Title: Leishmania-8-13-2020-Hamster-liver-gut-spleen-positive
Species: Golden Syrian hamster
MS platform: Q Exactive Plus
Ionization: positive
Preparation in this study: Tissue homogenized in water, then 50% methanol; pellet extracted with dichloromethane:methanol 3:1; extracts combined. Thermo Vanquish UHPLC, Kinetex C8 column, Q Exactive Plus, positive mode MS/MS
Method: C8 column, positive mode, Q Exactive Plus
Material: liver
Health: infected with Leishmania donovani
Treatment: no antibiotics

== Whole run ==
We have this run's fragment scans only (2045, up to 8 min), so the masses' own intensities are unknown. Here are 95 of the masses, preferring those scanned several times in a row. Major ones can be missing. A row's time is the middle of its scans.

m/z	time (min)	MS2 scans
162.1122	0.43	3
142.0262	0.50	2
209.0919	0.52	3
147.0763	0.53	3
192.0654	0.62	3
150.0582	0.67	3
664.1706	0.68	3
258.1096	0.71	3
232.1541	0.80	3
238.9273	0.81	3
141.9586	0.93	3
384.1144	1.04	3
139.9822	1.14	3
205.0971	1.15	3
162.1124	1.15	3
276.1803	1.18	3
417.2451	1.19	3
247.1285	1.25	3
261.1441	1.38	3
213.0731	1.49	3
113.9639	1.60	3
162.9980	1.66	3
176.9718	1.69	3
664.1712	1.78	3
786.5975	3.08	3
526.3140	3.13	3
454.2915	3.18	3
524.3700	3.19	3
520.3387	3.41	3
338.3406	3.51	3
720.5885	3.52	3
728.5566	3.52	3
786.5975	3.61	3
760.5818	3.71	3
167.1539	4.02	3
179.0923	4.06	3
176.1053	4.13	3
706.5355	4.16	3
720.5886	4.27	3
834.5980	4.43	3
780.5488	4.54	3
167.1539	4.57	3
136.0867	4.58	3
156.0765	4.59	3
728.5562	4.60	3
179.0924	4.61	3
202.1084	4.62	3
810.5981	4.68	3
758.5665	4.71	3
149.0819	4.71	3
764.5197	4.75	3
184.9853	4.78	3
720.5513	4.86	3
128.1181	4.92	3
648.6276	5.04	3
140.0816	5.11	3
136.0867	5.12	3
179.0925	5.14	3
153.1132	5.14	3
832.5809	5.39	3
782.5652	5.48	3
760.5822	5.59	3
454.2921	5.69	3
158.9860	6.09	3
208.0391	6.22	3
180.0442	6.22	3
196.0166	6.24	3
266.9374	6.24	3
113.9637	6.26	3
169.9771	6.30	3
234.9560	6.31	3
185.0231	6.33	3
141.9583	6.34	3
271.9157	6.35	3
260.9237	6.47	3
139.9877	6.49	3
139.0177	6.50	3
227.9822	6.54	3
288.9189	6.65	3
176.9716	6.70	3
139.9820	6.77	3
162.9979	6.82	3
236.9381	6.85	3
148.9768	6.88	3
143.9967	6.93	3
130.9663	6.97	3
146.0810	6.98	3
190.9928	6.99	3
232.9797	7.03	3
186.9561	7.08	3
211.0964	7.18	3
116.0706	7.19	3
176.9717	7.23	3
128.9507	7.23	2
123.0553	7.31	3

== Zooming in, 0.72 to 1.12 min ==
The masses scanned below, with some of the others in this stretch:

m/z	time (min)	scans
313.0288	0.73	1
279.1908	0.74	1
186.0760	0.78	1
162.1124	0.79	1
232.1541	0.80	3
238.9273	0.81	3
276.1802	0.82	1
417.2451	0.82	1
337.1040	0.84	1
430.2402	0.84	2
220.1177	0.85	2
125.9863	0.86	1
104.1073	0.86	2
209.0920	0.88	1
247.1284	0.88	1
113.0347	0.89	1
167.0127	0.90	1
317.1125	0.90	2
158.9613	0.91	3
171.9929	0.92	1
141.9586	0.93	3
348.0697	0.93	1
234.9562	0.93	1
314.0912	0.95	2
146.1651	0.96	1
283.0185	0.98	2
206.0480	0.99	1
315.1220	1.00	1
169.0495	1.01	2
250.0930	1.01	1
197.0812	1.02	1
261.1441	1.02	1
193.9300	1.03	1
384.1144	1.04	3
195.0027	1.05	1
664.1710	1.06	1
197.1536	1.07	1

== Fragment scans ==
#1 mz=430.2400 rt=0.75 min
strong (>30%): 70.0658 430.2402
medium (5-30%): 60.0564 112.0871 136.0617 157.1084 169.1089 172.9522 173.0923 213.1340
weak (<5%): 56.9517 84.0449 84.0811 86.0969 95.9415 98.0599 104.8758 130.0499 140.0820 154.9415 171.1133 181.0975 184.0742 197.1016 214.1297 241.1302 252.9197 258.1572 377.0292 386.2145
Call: Small ions: 173.0923 C7H13N2O3+, 157.1084 C6H13N4O+, 112.0871 C5H10N3+, 86.0969 C5H12N+, 70.0658 C4H8N+.

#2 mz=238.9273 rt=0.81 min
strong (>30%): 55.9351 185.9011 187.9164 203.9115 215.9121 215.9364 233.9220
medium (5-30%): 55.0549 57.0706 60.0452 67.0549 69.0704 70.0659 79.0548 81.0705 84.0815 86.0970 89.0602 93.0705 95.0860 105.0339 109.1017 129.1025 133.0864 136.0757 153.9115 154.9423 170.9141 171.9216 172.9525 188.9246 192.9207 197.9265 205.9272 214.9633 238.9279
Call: Likely inorganic or metal-containing ion. Confidence 0.80.

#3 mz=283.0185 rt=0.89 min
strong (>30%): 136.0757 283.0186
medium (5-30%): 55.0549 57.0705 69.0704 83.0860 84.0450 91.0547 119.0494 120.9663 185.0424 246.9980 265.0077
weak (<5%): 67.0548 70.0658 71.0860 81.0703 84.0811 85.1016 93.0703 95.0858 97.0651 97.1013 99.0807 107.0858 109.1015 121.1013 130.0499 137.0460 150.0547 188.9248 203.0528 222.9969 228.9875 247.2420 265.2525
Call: Neutral losses: 2 H2O to 246.9980, H3PO4 to 185.0424, C6H10O5 to 120.9663. Ion formula C6H13NaO9P+; adduct and structure open. This scan alone may not settle the call.

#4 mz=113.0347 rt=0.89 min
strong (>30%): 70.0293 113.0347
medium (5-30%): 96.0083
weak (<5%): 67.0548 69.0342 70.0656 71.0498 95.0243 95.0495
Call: Neutral losses: NH3 to 96.0083, HNCO to 70.0293. Likely Uracil, O=c1cc[nH]c(=O)[nH]1 (C4H4N2O2, [M+H]+). Confidence 0.81. Likely class: Diazines.
Possible structures for C4H4N2O2 [M+H]+ (probability): Uracil, O=c1cc[nH]c(=O)[nH]1 (81%); not listed (19%)

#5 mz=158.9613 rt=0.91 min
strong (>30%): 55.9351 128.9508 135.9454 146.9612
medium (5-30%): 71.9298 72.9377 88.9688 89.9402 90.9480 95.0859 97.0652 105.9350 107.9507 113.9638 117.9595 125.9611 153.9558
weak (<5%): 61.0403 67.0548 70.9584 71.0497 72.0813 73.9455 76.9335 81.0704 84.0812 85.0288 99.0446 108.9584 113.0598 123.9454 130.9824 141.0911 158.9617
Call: Likely inorganic or metal-containing ion. Confidence 0.80.

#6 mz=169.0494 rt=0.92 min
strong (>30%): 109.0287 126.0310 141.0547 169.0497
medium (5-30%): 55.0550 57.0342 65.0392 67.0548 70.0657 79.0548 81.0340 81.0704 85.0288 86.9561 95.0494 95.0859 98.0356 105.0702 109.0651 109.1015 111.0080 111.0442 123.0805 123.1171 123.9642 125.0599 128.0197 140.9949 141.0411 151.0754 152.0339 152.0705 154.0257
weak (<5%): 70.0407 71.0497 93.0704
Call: Neutral losses: CO to 141.0547, CO2 to 125.0599, C2H4O2 to 109.0287. C8H9O4+; most likely C8H8O4 as [M+H]+. No structure assigned. Confidence 0.84.
Possible structures for C8H8O4 [M+H]+ (probability): 2,6-Dimethoxyquinone, COC1=CC(=O)C=C(OC)C1=O (13%); 2,5-Dimethoxy-1,4-benzoquinone, COC1=CC(=O)C(OC)=CC1=O (12%); 2,3-Dimethoxy-1,4-benzoquinone, COC1=C(OC)C(=O)C=CC1=O (6%); 4,5-dimethoxycyclohexa-3,5-diene-1,2-dione, COC1=CC(=O)C(=O)C=C1OC (6%); 3,5-dimethoxycyclohexa-3,5-diene-1,2-dione, COC1=CC(=O)C(=O)C(OC)=C1 (5%); not listed (58%)

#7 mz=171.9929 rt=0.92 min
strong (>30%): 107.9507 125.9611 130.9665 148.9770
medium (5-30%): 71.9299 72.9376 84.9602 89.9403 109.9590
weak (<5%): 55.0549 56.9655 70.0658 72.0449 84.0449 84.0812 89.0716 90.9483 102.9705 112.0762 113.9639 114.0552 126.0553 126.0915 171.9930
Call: Likely inorganic or metal-containing ion. Confidence 0.80.

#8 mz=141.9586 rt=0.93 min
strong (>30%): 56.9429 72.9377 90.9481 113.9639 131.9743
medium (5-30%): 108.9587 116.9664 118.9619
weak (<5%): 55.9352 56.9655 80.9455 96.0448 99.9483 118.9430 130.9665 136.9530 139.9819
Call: Likely inorganic or metal-containing ion. Confidence 0.80.

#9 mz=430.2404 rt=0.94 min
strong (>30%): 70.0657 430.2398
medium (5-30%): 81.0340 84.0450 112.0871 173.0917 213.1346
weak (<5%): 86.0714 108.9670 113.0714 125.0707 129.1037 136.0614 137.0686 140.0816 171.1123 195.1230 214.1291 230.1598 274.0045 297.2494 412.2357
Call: Small ions: 173.0917 C7H13N2O3+, 112.0871 C5H10N3+, 84.0450 C4H6NO+, 81.0340 C5H5O+, 70.0657 C4H8N+.

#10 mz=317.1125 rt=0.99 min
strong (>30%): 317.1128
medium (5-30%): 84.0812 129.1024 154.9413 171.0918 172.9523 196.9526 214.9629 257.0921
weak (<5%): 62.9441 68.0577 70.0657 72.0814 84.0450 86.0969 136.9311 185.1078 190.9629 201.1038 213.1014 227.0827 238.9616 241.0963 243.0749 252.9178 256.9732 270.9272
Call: Neutral losses: C2H4O2 to 257.0921. Small ions: 171.0918 C11H11N2+, 84.0812 C5H10N+, 84.0450 C4H6NO+, 72.0814 C4H10N+, 70.0657 C4H8N+.

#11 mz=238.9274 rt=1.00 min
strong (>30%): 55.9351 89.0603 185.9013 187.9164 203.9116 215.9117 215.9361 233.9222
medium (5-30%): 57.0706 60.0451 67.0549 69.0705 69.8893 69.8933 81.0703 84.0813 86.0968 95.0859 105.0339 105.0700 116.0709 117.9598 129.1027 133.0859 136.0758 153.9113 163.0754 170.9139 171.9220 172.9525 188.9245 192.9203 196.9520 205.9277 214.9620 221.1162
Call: Likely inorganic or metal-containing ion. Confidence 0.80.

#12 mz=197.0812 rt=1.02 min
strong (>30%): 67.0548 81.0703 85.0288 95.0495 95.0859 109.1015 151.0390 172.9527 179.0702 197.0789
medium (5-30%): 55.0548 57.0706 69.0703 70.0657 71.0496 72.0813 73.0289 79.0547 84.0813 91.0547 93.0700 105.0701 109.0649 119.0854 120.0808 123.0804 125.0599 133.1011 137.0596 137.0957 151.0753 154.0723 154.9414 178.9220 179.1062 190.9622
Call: Neutral losses: C2H6O to 151.0390, C2H2O3 to 123.0804. Small ions: 109.1015 C8H13+, 95.0859 C7H11+, 85.0288 C4H5O2+, 81.0703 C6H9+, 67.0548 C5H7+.

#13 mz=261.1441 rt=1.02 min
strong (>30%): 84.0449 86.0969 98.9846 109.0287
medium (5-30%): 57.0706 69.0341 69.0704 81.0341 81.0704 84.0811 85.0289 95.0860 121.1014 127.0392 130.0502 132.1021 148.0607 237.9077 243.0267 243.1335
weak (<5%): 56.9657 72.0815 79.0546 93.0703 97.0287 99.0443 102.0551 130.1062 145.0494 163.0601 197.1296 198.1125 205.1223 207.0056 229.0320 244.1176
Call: Neutral losses: C5H7NO3 to 132.1021. Best ion formula, uncertain: C11H21N2O5+. Confidence 0.78. Likely class: Carboxylic acids and derivatives.

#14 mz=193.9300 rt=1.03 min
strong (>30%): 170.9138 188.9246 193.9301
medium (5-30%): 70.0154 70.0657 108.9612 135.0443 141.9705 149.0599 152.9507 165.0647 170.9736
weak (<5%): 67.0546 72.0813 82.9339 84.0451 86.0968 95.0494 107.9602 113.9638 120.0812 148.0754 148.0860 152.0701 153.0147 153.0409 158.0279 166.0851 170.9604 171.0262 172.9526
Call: Likely inorganic or metal-containing ion. Confidence 0.80.

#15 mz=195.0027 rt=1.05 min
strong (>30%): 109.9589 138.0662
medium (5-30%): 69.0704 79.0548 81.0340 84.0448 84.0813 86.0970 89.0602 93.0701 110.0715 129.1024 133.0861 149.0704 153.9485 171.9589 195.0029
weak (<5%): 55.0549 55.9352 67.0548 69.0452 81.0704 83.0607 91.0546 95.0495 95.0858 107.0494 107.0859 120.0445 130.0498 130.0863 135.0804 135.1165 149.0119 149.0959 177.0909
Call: Unknown.

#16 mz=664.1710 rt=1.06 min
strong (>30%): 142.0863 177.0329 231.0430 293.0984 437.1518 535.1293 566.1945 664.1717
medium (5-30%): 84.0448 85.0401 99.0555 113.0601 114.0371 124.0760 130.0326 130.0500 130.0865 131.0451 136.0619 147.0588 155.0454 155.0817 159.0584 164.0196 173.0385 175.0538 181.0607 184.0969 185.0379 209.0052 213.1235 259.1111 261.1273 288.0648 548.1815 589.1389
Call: Neutral losses: C5H7NO3 to 535.1293. Small ions: 130.0500 C5H8NO3+, 113.0601 C6H9O2+, 99.0555 C4H7N2O+, 85.0401 C3H5N2O+, 84.0448 C4H6NO+.

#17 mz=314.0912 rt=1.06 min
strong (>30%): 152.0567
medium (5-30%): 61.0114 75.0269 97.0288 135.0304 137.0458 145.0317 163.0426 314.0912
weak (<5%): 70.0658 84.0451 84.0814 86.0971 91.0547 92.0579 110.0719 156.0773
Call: Tentatively CSCC1OC(n2cnc3c(=O)[nH]c(N)nc32)C(O)C1O (C11H15N5O4S, [M+H]+). Confidence 0.52. Likely class: 5'-deoxyribonucleosides.
Possible structures for C11H15N5O4S [M+H]+ (probability): CSCC1OC(n2cnc3c(=O)[nH]c(N)nc32)C(O)C1O (52%); CSCC1OC(n2c(=O)[nH]c3c(N)ncnc32)C(O)C1O (4%); not listed (44%)

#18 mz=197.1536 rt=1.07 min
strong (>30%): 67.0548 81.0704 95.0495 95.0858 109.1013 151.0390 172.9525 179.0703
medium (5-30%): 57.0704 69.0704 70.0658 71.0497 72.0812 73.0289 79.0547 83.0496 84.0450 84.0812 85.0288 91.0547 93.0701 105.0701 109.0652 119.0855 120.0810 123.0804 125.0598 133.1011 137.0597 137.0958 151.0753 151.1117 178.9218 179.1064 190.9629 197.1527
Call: Neutral losses: C2H6O to 151.1117. Small ions: 109.1013 C8H13+, 95.0858 C7H11+, 95.0495 C6H7O+, 81.0704 C6H9+, 67.0548 C5H7+.

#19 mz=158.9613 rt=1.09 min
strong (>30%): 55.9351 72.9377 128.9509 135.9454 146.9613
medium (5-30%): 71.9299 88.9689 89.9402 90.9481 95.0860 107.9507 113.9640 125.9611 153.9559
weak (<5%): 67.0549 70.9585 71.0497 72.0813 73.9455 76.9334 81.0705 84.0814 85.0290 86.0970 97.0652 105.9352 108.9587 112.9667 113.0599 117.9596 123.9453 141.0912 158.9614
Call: Likely salt cluster ion. Confidence 0.80.

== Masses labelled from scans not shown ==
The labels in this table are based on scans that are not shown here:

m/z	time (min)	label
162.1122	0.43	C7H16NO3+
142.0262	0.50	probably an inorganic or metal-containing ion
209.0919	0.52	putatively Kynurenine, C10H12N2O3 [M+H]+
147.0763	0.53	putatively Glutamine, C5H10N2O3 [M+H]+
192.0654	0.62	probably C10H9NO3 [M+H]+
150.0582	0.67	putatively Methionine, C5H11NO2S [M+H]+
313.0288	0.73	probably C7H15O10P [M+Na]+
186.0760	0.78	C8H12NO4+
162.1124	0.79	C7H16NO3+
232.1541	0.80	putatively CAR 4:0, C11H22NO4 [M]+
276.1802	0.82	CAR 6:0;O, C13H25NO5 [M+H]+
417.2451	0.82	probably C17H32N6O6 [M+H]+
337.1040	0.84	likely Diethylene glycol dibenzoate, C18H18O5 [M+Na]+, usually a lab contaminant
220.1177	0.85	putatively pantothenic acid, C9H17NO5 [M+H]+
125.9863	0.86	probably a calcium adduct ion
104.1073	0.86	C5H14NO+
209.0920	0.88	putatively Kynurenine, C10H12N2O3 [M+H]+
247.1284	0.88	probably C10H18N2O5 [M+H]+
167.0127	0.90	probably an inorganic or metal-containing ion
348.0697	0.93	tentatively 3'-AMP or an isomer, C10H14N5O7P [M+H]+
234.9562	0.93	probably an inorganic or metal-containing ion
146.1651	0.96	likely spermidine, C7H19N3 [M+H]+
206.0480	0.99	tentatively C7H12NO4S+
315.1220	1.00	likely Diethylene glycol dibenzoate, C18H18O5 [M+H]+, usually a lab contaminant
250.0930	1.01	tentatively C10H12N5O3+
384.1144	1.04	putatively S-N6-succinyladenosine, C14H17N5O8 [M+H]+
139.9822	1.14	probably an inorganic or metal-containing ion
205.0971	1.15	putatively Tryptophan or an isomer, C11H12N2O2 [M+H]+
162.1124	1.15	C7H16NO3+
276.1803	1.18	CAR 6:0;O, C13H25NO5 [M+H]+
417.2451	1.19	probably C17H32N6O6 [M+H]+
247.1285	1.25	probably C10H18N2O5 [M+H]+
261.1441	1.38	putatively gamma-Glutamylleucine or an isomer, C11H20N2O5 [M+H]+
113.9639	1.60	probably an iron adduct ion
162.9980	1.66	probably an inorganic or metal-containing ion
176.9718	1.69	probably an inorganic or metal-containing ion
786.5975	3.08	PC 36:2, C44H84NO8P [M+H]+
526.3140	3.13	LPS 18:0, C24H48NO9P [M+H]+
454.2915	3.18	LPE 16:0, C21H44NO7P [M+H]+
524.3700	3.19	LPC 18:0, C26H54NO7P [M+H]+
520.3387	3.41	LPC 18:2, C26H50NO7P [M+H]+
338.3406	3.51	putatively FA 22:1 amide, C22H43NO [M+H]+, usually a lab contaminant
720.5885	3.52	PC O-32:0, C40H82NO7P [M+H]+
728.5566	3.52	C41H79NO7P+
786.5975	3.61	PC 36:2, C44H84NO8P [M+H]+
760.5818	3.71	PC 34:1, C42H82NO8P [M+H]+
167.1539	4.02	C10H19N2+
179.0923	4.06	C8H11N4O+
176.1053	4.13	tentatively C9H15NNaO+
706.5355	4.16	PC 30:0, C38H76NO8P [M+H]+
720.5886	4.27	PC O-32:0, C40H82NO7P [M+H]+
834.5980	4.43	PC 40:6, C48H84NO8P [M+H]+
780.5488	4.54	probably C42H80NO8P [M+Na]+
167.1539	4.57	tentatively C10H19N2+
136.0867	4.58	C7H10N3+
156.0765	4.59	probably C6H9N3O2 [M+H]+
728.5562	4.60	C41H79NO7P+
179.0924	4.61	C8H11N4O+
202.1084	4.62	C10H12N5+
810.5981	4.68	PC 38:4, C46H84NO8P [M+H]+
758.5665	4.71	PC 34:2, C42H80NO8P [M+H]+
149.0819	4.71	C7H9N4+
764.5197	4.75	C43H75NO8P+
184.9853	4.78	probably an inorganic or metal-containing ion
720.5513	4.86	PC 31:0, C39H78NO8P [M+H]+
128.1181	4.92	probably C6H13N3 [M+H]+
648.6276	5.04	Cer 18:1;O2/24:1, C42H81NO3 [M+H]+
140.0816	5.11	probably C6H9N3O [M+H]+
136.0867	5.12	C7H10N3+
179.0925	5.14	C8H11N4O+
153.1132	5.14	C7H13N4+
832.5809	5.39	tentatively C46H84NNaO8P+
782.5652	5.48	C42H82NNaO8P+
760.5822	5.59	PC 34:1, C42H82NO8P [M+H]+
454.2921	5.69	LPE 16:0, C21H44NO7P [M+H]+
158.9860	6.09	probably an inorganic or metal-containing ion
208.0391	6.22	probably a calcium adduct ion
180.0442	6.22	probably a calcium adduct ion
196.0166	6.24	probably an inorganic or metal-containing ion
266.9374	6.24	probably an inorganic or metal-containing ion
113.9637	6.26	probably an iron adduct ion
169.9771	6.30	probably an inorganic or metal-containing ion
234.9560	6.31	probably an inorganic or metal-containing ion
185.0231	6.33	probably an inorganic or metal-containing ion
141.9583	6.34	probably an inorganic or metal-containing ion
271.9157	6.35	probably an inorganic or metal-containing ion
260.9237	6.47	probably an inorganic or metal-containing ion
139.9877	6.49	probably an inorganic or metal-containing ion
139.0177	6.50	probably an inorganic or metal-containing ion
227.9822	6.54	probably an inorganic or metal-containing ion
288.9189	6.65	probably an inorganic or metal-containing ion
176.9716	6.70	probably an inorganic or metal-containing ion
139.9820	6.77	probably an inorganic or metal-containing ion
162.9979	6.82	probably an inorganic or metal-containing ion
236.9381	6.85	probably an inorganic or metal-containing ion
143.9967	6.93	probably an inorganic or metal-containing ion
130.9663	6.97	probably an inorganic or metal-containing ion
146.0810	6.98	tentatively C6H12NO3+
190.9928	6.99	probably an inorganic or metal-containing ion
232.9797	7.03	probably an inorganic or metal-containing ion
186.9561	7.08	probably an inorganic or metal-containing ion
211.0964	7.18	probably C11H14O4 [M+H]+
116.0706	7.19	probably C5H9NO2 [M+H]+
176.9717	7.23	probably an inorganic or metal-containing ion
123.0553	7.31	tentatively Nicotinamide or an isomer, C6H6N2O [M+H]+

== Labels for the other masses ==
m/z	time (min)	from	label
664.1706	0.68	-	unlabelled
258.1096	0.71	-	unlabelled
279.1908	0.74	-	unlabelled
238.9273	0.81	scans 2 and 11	probably an inorganic or metal-containing ion
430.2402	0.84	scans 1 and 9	unlabelled
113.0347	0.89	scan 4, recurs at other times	likely Uracil, C4H4N2O2 [M+H]+ (perhaps background, or a peak's tail)
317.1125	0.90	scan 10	unlabelled
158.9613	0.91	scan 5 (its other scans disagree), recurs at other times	probably an inorganic or metal-containing ion (perhaps background, or a peak's tail)
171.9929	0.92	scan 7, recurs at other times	probably an inorganic or metal-containing ion (perhaps background, or a peak's tail)
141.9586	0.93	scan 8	probably an inorganic or metal-containing ion
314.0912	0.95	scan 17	tentatively CSCC1OC(n2cnc3c(=O)[nH]c(N)nc32)C(O)C1O, C11H15N5O4S [M+H]+
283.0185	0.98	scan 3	probably C6H13NaO9P+
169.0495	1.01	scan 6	probably C8H8O4 [M+H]+
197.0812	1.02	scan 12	unlabelled
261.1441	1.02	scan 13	tentatively C11H21N2O5+
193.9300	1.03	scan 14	probably an inorganic or metal-containing ion
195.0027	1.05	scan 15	unlabelled
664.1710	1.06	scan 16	unlabelled
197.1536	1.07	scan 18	unlabelled
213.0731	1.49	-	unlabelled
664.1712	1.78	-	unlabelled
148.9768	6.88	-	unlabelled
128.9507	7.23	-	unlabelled